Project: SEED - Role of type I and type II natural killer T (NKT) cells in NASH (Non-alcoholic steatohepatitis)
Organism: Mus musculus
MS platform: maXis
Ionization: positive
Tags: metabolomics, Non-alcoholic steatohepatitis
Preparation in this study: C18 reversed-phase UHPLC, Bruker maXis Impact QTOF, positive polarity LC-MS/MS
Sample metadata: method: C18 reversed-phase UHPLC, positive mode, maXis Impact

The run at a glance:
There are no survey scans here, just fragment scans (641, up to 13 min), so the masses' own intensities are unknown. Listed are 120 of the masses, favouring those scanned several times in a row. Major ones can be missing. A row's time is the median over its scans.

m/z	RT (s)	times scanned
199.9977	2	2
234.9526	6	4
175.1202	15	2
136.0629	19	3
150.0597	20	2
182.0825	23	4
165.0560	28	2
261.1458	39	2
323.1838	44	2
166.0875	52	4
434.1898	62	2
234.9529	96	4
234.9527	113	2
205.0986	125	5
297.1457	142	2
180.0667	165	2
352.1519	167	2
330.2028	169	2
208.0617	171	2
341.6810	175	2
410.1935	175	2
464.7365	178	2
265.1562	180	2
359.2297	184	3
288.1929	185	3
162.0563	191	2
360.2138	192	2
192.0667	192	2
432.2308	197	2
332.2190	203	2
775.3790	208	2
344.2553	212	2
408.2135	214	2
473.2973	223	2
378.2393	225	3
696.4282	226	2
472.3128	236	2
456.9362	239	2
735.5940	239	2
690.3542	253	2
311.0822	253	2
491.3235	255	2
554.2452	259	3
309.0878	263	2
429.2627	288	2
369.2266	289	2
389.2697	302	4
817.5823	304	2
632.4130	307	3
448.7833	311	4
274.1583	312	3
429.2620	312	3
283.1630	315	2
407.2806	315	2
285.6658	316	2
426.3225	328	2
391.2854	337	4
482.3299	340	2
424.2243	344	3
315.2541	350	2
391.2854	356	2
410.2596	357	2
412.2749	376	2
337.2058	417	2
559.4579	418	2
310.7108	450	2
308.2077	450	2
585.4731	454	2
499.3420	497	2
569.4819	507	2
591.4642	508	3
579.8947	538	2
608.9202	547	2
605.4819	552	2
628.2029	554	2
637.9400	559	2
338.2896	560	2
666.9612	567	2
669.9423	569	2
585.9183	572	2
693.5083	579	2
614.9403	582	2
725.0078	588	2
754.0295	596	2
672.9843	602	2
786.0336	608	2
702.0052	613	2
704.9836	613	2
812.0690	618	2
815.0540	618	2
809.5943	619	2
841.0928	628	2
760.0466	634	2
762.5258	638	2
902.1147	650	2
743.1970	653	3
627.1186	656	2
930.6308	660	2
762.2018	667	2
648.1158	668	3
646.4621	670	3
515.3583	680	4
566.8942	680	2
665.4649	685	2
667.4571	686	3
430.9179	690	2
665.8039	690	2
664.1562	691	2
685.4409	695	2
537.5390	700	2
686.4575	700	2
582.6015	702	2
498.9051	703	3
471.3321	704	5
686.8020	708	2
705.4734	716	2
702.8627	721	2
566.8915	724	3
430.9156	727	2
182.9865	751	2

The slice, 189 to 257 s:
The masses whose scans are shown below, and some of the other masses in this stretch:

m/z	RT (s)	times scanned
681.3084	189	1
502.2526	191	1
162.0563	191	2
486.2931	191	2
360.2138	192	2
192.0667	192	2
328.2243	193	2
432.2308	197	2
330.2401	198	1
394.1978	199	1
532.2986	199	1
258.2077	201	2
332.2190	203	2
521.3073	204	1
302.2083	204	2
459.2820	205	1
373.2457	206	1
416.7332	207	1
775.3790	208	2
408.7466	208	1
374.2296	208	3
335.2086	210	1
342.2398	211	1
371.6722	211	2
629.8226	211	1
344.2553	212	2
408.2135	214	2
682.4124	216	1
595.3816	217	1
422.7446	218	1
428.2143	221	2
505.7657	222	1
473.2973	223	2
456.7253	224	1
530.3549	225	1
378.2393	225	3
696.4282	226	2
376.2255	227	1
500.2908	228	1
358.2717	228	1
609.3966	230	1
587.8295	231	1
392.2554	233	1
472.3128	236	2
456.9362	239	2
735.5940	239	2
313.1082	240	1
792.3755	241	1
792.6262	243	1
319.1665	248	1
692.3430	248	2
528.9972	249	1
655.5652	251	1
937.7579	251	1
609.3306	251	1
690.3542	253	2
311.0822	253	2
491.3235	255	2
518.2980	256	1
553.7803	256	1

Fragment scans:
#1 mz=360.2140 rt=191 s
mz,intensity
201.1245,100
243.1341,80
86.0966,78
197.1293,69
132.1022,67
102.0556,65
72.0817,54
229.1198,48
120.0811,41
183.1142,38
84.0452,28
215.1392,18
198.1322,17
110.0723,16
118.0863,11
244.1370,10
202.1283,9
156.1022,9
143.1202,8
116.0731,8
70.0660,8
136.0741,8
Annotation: Ion C16H30N3O6+, likely [M+H]+ of C16H29N3O6; structure open. Estimated probability 0.99.
Candidates for C16H29N3O6 [M+H]+, with the chance of each:
- 11% Val-Glu-Leu, CC(C)CC(NC(=O)C(CCC(=O)O)NC(=O)C(N)C(C)C)C(=O)O
- 6% Glu-Leu-Val, CC(C)CC(NC(=O)C(N)CCC(=O)O)C(=O)NC(C(=O)O)C(C)C
- 6% Val-Glu-Ile, CCC(C)C(NC(=O)C(CCC(=O)O)NC(=O)C(N)C(C)C)C(=O)O
- 4% Glu-Val-Leu, CC(C)CC(NC(=O)C(NC(=O)C(N)CCC(=O)O)C(C)C)C(=O)O
- 3% Glu-Ile-Val, CCC(C)C(NC(=O)C(N)CCC(=O)O)C(=O)NC(C(=O)O)C(C)C
- 70% other
Peaks:
- 243.1341 C11H19N2O4+
- 229.1198 C10H17N2O4+
- 215.1392 C10H19N2O3+
- 201.1245 C9H17N2O3+
- 197.1293 C10H17N2O2+
- 183.1142 C9H15N2O2+
- 156.1022 C8H14NO2+
- 143.1202 C7H15N2O+
- 132.1022 C6H14NO2+
- 120.0811 C8H10N+
- 118.0863 C5H12NO2+
- 110.0723 C5H8N3+
- 102.0556 C4H8NO2+
- 86.0966 C5H12N+
- 84.0452 C4H6NO+
- 72.0817 C4H10N+
- 70.0660 C4H8N+

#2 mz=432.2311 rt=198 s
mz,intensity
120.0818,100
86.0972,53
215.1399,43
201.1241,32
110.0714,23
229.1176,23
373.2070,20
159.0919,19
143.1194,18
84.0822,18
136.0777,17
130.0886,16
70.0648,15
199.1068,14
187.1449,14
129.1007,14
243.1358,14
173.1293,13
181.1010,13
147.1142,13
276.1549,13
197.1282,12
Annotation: By mass alone: 136.0777 C8H10NO+, 120.0818 C8H10N+, 86.0972 C5H12N+, 84.0822 C5H10N+, 70.0648 C4H8N+. Formula: undetermined. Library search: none.

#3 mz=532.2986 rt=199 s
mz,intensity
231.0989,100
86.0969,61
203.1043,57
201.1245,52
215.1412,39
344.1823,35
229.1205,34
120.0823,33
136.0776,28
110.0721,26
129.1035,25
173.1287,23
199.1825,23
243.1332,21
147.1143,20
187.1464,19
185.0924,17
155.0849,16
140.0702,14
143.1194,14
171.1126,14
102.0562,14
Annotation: By mass alone: 136.0776 C8H10NO+, 120.0823 C8H10N+, 102.0562 C4H8NO2+, 86.0969 C5H12N+. Formula: undetermined. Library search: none.

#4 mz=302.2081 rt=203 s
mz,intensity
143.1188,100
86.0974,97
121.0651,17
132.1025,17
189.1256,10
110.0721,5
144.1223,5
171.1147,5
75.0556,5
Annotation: Ion C14H28N3O4+, likely [M+H]+ of C14H27N3O4; structure open. Estimated probability 0.97.
Candidates for C14H27N3O4 [M+H]+, with the chance of each:
- 17% Gly-Ile-Ile, CCC(C)C(NC(=O)C(NC(=O)CN)C(C)CC)C(=O)O
- 5% Gly-Leu-Ile, CCC(C)C(NC(=O)C(CC(C)C)NC(=O)CN)C(=O)O
- 4% Gly-Ile-Leu, CCC(C)C(NC(=O)CN)C(=O)NC(CC(C)C)C(=O)O
- 74% other
Peaks:
- 189.1256 C8H17N2O3+
- 171.1147 C8H15N2O2+
- 143.1188 C7H15N2O+
- 132.1025 C6H14NO2+
- 121.0651 C8H9O+
- 110.0721 C5H8N3+
- 86.0974 C5H12N+
- 75.0556 C2H7N2O+

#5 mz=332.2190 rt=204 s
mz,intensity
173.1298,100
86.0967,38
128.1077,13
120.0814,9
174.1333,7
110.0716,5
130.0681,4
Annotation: Ion C15H30N3O5+, likely [M+H]+ of C15H29N3O5; structure open. Estimated probability 0.95. Class: Carboxylic acids and derivatives.
Candidates for C15H29N3O5 [M+H]+, with the chance of each:
- 16% Ser-Ile-Ile, CCC(C)C(NC(=O)C(NC(=O)C(N)CO)C(C)CC)C(=O)O
- 10% Ser-Ile-Leu, CCC(C)C(NC(=O)C(N)CO)C(=O)NC(CC(C)C)C(=O)O
- 4% Ser-Leu-Leu, CC(C)CC(NC(=O)C(CC(C)C)NC(=O)C(N)CO)C(=O)O
- 4% Ser-Leu-Ile, CCC(C)C(NC(=O)C(CC(C)C)NC(=O)C(N)CO)C(=O)O
- 66% other
Peaks:
- 173.1298 C8H17N2O2+
- 128.1077 C7H14NO+
- 120.0814 C8H10N+
- 110.0716 C5H8N3+
- 86.0967 C5H12N+

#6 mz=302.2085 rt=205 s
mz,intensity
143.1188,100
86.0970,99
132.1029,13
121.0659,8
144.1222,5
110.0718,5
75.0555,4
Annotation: Ion C14H28N3O4+, likely [M+H]+ of C14H27N3O4; structure open. Estimated probability 0.98.
Candidates for C14H27N3O4 [M+H]+, with the chance of each:
- 17% Gly-Ile-Ile, CCC(C)C(NC(=O)C(NC(=O)CN)C(C)CC)C(=O)O
- 5% Gly-Leu-Ile, CCC(C)C(NC(=O)C(CC(C)C)NC(=O)CN)C(=O)O
- 4% Gly-Ile-Leu, CCC(C)C(NC(=O)CN)C(=O)NC(CC(C)C)C(=O)O
- 74% other
Peaks:
- 143.1188 C7H15N2O+
- 132.1029 C6H14NO2+
- 121.0659 C8H9O+
- 110.0718 C5H8N3+
- 86.0970 C5H12N+
- 75.0555 C2H7N2O+

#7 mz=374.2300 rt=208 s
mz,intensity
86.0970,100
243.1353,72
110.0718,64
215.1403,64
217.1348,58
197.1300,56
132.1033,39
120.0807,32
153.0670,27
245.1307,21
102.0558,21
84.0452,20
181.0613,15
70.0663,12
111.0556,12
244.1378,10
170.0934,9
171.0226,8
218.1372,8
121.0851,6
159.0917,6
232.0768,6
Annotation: Ion C17H32N3O6+, likely [M+H]+ of C17H31N3O6; structure open. Estimated probability 0.77.
Candidates for C17H31N3O6 [M+H]+, with the chance of each:
- 15% Ile-Glu-Ile, CCC(C)C(N)C(=O)NC(CCC(=O)O)C(=O)NC(C(=O)O)C(C)CC
- 10% Leu-Glu-Ile, CCC(C)C(NC(=O)C(CCC(=O)O)NC(=O)C(N)CC(C)C)C(=O)O
- 10% Glu-Ile-Leu, CCC(C)C(NC(=O)C(N)CCC(=O)O)C(=O)NC(CC(C)C)C(=O)O
- 9% Ile-Glu-Leu, CCC(C)C(N)C(=O)NC(CCC(=O)O)C(=O)NC(CC(C)C)C(=O)O
- 9% Leu-Glu-Leu, CC(C)CC(N)C(=O)NC(CCC(=O)O)C(=O)NC(CC(C)C)C(=O)O
- 47% other
Peaks:
- 245.1307 C14H17N2O2+
- 243.1353 C11H19N2O4+
- 215.1403 C10H19N2O3+
- 197.1300 C10H17N2O2+
- 181.0613 C8H9N2O3+
- 170.0934 C7H12N3O2+
- 159.0917 C10H11N2+
- 153.0670 C7H9N2O2+
- 132.1033 C6H14NO2+
- 120.0807 C8H10N+
- 111.0556 C5H7N2O+
- 110.0718 C5H8N3+
- 102.0558 C4H8NO2+
- 86.0970 C5H12N+
- 84.0452 C4H6NO+
- 70.0663 C4H8N+

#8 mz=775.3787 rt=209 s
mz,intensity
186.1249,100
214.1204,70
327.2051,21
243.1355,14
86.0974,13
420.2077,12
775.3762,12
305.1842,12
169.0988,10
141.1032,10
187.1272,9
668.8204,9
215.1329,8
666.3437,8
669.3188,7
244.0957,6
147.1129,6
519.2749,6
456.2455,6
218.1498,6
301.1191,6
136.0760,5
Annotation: By mass alone: 147.1129 C6H15N2O2+, 86.0974 C5H12N+. Formula: undetermined. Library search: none.

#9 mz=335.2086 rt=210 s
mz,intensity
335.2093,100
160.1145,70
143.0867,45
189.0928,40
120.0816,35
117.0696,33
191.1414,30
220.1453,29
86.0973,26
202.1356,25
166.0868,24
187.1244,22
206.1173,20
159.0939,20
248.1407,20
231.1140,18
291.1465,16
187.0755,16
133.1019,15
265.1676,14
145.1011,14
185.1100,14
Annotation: Ion C17H27N4O3+, likely [M+H]+ of C17H26N4O3; structure open. Estimated probability 0.75.
Peaks:
- 335.2093 precursor
- 291.1465 C14H19N4O3+ loss of C3H8
- 265.1676 C13H21N4O2+ loss of C4H6O
- 248.1407 C13H18N3O2+ loss of C4H9NO
- 231.1140 C13H15N2O2+
- 220.1453 C12H18N3O+
- 206.1173 C10H14N4O+•
- 202.1356 C12H16N3+
- 191.1414 C8H19N2O3+
- 189.0928 C12H13O2+
- 187.1244 C12H15N2+
- 185.1100 C12H13N2+
- 166.0868 C9H12NO2+
- 159.0939 C10H11N2+
- 145.1011 C11H13+
- 143.0867 C11H11+
- 133.1019 C10H13+
- 120.0816 C8H10N+
- 117.0696 C9H9+
- 86.0973 C5H12N+

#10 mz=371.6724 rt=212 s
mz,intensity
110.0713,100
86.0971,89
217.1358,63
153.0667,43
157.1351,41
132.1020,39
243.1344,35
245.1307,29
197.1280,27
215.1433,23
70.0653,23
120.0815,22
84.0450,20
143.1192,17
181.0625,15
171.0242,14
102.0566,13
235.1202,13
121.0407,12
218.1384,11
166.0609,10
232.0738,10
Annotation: By mass alone: 120.0815 C8H10N+, 102.0566 C4H8NO2+, 86.0971 C5H12N+, 84.0450 C4H6NO+, 70.0653 C4H8N+. Formula: undetermined. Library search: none.

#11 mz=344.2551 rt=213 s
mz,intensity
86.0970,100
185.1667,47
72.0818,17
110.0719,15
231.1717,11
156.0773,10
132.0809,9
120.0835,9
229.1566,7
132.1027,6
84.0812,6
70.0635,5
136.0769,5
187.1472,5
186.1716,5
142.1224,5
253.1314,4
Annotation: Ion C17H34N3O4+, likely [M+H]+ of C17H33N3O4; structure open. Estimated probability 0.93. Class: Polypeptides.
Candidates for C17H33N3O4 [M+H]+, with the chance of each:
- 6% Val-Ile-Ile, CCC(C)C(NC(=O)C(NC(=O)C(N)C(C)C)C(C)CC)C(=O)O
- 4% Val-Ile-Leu, CCC(C)C(NC(=O)C(N)C(C)C)C(=O)NC(CC(C)C)C(=O)O
- 3% Val-Leu-Ile, CCC(C)C(NC(=O)C(CC(C)C)NC(=O)C(N)C(C)C)C(=O)O
- 87% other
Peaks:
- 231.1717 C11H23N2O3+
- 229.1566 C11H21N2O3+
- 185.1667 C10H21N2O+
- 156.0773 C6H10N3O2+
- 142.1224 C8H16NO+
- 136.0769 C8H10NO+
- 132.1027 C6H14NO2+
- 132.0809 C9H10N+
- 110.0719 C5H8N3+
- 86.0970 C5H12N+
- 84.0812 C5H10N+
- 72.0818 C4H10N+

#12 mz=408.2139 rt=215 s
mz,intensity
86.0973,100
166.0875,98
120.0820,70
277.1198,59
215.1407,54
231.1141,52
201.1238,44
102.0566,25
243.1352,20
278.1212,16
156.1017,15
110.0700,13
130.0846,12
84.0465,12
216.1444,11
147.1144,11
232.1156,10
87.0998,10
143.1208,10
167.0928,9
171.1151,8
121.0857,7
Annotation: Ion C20H30N3O6+, likely [M+H]+ of C20H29N3O6; structure open. Estimated probability 0.97.
Candidates for C20H29N3O6 [M+H]+, with the chance of each:
- 17% Ile-Glu-Phe, CCC(C)C(N)C(=O)NC(CCC(=O)O)C(=O)NC(Cc1ccccc1)C(=O)O
- 13% Leu-Glu-Phe, CC(C)CC(N)C(=O)NC(CCC(=O)O)C(=O)NC(Cc1ccccc1)C(=O)O
- 70% other
Peaks:
- 277.1198 C14H17N2O4+
- 243.1352 C11H19N2O4+
- 231.1141 C13H15N2O2+
- 215.1407 C10H19N2O3+
- 201.1238 C9H17N2O3+
- 171.1151 C8H15N2O2+
- 166.0875 C9H12NO2+
- 147.1144 C6H15N2O2+
- 120.0820 C8H10N+
- 102.0566 C4H8NO2+
- 86.0973 C5H12N+

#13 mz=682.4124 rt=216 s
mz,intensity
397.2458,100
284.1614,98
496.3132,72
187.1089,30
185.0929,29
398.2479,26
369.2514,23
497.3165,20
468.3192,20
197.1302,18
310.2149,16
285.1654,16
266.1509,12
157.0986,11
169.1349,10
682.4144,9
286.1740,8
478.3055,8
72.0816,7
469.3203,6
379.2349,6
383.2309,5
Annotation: Tentative composition C32H56N7O9+. A better scan would help confirm this. Estimated probability 0.73.
Peaks:
- 682.4144 precursor
- 310.2149 C16H28N3O3+
- 286.1740 C8H24N5O6+
- 284.1614 C13H22N3O4+
- 266.1509 C13H20N3O3+
- 197.1302 C10H17N2O2+
- 187.1089 C8H15N2O3+
- 185.0929 C8H13N2O3+
- 169.1349 C9H17N2O+
- 157.0986 C7H13N2O2+
- 72.0816 C4H10N+

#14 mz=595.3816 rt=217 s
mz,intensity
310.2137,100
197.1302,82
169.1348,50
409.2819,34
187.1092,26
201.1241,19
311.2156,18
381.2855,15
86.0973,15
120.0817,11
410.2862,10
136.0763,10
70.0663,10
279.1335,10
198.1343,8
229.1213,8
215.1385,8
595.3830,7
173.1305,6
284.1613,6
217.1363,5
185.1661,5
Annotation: Ion C29H51N6O7+, likely [M+H]+ of C29H50N6O7; structure open. Estimated probability 0.83. Class: Polypeptides.
Candidates for C29H50N6O7 [M+H]+, with the chance of each:
- 5% CC(C)CC(NC(=O)C(NC(=O)C1CCCN1)C(C)C)C(=O)NC(C(=O)N1CCCC1C(=O)NC(C)C(=O)O)C(C)C (in silico)
- 5% CCC(C)C(NC(=O)C(NC(=O)C1CCCN1)C(C)C)C(=O)NC(C(=O)NC(C)C(=O)N1CCCC1C(=O)O)C(C)C (in silico)
- 90% other
Peaks:
- 595.3830 precursor
- 310.2137 C16H28N3O3+
- 217.1363 C13H17N2O+
- 201.1241 C9H17N2O3+
- 197.1302 C10H17N2O2+
- 187.1092 C8H15N2O3+
- 185.1661 C10H21N2O+
- 173.1305 C8H17N2O2+
- 169.1348 C9H17N2O+
- 136.0763 C8H10NO+
- 120.0817 C8H10N+
- 86.0973 C5H12N+
- 70.0663 C4H8N+

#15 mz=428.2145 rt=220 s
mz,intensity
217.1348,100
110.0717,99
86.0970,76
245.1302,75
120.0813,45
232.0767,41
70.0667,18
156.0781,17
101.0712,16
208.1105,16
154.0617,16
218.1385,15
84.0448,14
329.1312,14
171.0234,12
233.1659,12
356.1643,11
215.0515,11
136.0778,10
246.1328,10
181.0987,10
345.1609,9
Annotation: By mass alone: 136.0778 C8H10NO+, 120.0813 C8H10N+, 101.0712 C4H9N2O+, 86.0970 C5H12N+, 84.0448 C4H6NO+, 70.0667 C4H8N+. Formula: undetermined. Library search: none.

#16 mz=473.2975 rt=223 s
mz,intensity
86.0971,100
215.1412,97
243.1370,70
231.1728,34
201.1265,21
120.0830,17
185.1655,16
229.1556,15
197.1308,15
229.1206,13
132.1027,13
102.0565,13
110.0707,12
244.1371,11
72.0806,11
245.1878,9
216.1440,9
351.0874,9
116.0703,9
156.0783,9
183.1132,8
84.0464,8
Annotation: Ion C22H41N4O7+, likely [M+H]+ of C22H40N4O7; structure open. Estimated probability 0.97.
Peaks:
- 245.1878 C12H25N2O3+
- 243.1370 C11H19N2O4+
- 231.1728 C11H23N2O3+
- 229.1556 C11H21N2O3+
- 229.1206 C10H17N2O4+
- 215.1412 C10H19N2O3+
- 201.1265 C12H15N3+•
- 197.1308 C10H17N2O2+
- 185.1655 C10H21N2O+
- 183.1132 C9H15N2O2+
- 156.0783 C6H10N3O2+
- 132.1027 C6H14NO2+
- 102.0565 C4H8NO2+
- 86.0971 C5H12N+
- 72.0806 C4H10N+

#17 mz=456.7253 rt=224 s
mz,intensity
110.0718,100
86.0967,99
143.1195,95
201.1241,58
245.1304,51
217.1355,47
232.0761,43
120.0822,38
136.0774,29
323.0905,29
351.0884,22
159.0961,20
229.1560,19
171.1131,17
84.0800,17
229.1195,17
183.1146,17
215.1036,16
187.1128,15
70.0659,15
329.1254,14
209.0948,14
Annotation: By mass alone: 143.1195 C7H15N2O+, 136.0774 C8H10NO+, 120.0822 C8H10N+, 86.0967 C5H12N+, 70.0659 C4H8N+. Formula: undetermined. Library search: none.

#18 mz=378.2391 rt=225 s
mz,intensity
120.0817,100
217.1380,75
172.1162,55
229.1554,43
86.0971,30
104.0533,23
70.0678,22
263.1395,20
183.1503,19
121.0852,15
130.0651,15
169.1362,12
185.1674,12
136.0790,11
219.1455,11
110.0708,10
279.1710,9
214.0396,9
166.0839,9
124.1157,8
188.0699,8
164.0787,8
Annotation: Tentatively Phe-Leu-Val, CC(C)CC(NC(=O)C(N)Cc1ccccc1)C(=O)NC(C(=O)O)C(C)C or a related isomer (C20H31N3O4, [M+H]+). Estimated probability 0.51.
Peaks:
- 279.1710 C15H23N2O3+ loss of C5H9NO
- 263.1395 C14H19N2O3+
- 229.1554 C11H21N2O3+
- 185.1674 C10H21N2O+
- 183.1503 C10H19N2O+
- 166.0839 C4H12N3O4+
- 130.0651 C9H8N+
- 120.0817 C8H10N+
- 86.0971 C5H12N+

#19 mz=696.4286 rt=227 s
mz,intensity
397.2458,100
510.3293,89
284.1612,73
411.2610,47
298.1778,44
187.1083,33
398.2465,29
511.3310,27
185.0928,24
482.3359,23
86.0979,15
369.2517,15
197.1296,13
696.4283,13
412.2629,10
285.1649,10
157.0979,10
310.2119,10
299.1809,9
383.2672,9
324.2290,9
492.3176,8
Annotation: Ion C33H58N7O9+, likely [M+H]+ of C33H57N7O9; structure open. Estimated probability 0.98.
Peaks:
- 696.4283 precursor
- 310.2119 C11H28N5O5+
- 197.1296 C10H17N2O2+
- 187.1083 C8H15N2O3+
- 185.0928 C8H13N2O3+
- 157.0979 C7H13N2O2+
- 86.0979 C5H12N+

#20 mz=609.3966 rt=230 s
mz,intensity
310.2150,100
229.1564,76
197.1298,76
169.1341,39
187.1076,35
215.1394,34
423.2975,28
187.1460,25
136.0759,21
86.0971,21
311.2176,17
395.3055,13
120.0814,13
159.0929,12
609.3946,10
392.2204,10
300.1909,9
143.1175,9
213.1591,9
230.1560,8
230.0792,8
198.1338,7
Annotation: Tentatively CCC(C)C(N)C(=O)NC(CC(C)C)C(=O)N1CCCC1C(=O)NC(C(=O)N1CCCC1C(=O)NC(C)C(=O)O)C(C)C or a related isomer (C30H52N6O7, [M+H]+). Estimated probability 0.51.
Peaks:
- 609.3946 precursor
- 392.2204 C20H30N3O5+
- 310.2150 C16H28N3O3+
- 300.1909 C9H26N5O6+
- 230.1560 C15H20NO+
- 230.0792 C8H12N3O5+
- 229.1564 C11H21N2O3+
- 197.1298 C10H17N2O2+
- 187.1460 C9H19N2O2+
- 169.1341 C9H17N2O+
- 159.0929 C10H11N2+
- 136.0759 C8H10NO+
- 120.0814 C8H10N+
- 86.0971 C5H12N+

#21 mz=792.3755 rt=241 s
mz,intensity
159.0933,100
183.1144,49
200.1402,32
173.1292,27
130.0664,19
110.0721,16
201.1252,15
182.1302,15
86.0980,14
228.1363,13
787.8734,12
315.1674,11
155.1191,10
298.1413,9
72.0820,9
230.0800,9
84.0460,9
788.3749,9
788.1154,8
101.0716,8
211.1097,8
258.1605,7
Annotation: By mass alone: 130.0664 C9H8N+, 101.0716 C4H9N2O+, 86.0980 C5H12N+, 84.0460 C4H6NO+, 72.0820 C4H10N+. Formula: undetermined. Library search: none.

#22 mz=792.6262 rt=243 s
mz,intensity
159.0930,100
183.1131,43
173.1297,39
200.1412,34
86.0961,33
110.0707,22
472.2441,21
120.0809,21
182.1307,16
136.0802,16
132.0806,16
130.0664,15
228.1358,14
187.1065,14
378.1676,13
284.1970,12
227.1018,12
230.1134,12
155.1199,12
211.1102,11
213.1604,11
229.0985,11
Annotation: By mass alone: 155.1199 C8H15N2O+, 130.0664 C9H8N+, 86.0961 C5H12N+. Formula: undetermined. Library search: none.

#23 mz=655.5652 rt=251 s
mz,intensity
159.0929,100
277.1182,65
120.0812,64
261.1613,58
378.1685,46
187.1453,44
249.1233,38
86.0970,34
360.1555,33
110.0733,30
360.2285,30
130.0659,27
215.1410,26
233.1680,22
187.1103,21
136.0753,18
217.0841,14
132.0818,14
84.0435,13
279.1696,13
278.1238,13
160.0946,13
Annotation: By mass alone: 132.0818 C9H10N+, 130.0659 C9H8N+, 120.0812 C8H10N+, 86.0970 C5H12N+. Formula: undetermined. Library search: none.

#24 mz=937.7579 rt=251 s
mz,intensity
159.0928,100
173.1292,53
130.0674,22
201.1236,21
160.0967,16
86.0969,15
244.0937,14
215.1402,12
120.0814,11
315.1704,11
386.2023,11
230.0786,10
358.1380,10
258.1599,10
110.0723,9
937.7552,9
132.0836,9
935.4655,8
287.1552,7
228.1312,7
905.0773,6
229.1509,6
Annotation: By mass alone: 120.0814 C8H10N+, 86.0969 C5H12N+. Formula: undetermined. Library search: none.

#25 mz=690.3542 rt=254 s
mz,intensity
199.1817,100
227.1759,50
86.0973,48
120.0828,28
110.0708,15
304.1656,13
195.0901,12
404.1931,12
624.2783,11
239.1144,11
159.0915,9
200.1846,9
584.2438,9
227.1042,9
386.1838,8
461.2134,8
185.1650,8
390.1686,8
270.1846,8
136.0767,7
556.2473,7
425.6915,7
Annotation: By mass alone: 120.0828 C8H10N+, 86.0973 C5H12N+. Formula: undetermined. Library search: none.

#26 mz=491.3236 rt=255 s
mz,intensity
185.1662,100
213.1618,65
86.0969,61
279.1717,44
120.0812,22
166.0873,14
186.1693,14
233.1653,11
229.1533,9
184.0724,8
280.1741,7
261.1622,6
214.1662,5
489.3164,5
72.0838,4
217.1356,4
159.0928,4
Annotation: Ion C26H43N4O5+, likely [M+H]+ of C26H42N4O5; structure open. Estimated probability 0.96. Class: Polypeptides.
Peaks:
- 279.1717 C15H23N2O3+
- 261.1622 C15H21N2O2+
- 233.1653 C14H21N2O+
- 217.1356 C13H17N2O+
- 213.1618 C11H21N2O2+
- 185.1662 C10H21N2O+
- 166.0873 C9H12NO2+
- 159.0928 C10H11N2+
- 120.0812 C8H10N+
- 86.0969 C5H12N+

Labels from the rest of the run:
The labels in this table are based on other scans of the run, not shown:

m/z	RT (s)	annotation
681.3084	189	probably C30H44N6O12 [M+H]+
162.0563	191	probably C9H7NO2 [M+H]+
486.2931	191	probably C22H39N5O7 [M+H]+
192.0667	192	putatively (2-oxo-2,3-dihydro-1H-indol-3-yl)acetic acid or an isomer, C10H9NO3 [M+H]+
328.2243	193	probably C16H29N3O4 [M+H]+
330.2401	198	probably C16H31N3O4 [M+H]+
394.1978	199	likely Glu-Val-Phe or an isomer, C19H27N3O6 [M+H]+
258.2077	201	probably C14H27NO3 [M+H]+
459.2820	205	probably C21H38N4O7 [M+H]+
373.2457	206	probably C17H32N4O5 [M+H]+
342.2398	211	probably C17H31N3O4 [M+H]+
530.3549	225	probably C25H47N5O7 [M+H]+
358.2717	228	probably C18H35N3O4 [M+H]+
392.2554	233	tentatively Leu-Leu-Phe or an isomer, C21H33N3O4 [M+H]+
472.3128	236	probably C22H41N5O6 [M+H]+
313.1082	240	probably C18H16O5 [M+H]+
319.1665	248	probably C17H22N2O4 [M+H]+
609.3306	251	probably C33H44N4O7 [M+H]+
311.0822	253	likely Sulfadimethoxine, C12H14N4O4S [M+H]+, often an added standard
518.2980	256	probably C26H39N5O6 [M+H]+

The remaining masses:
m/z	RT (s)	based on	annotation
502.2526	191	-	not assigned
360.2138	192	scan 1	probably C16H29N3O6 [M+H]+
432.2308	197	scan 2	not assigned
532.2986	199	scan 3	not assigned
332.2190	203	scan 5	probably C15H29N3O5 [M+H]+
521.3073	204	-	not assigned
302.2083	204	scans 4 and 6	probably C14H27N3O4 [M+H]+
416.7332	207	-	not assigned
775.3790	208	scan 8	not assigned
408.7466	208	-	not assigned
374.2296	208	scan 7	probably C17H31N3O6 [M+H]+
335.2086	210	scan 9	probably C17H26N4O3 [M+H]+
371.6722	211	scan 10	not assigned
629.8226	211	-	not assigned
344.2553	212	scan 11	probably C17H33N3O4 [M+H]+
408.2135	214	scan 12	probably C20H29N3O6 [M+H]+
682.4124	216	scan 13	tentatively C32H56N7O9+
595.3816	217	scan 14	probably C29H50N6O7 [M+H]+
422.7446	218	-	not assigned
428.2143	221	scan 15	not assigned
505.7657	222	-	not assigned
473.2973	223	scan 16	probably C22H40N4O7 [M+H]+
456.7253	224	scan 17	not assigned
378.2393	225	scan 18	tentatively Phe-Leu-Val or an isomer, C20H31N3O4 [M+H]+
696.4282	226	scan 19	probably C33H57N7O9 [M+H]+
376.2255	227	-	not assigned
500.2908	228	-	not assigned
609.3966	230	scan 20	tentatively CCC(C)C(N)C(=O)NC(CC(C)C)C(=O)N1CCCC1C(=O)NC(C(=O)N1CCCC1C(=O)NC(C)C(=O)O)C(C)C or an isomer, C30H52N6O7 [M+H]+
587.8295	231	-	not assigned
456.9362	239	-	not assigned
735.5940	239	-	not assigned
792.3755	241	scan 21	not assigned
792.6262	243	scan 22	not assigned
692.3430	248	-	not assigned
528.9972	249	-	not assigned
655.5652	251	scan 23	not assigned
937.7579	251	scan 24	not assigned
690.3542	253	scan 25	not assigned
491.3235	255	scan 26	probably C26H42N4O5 [M+H]+
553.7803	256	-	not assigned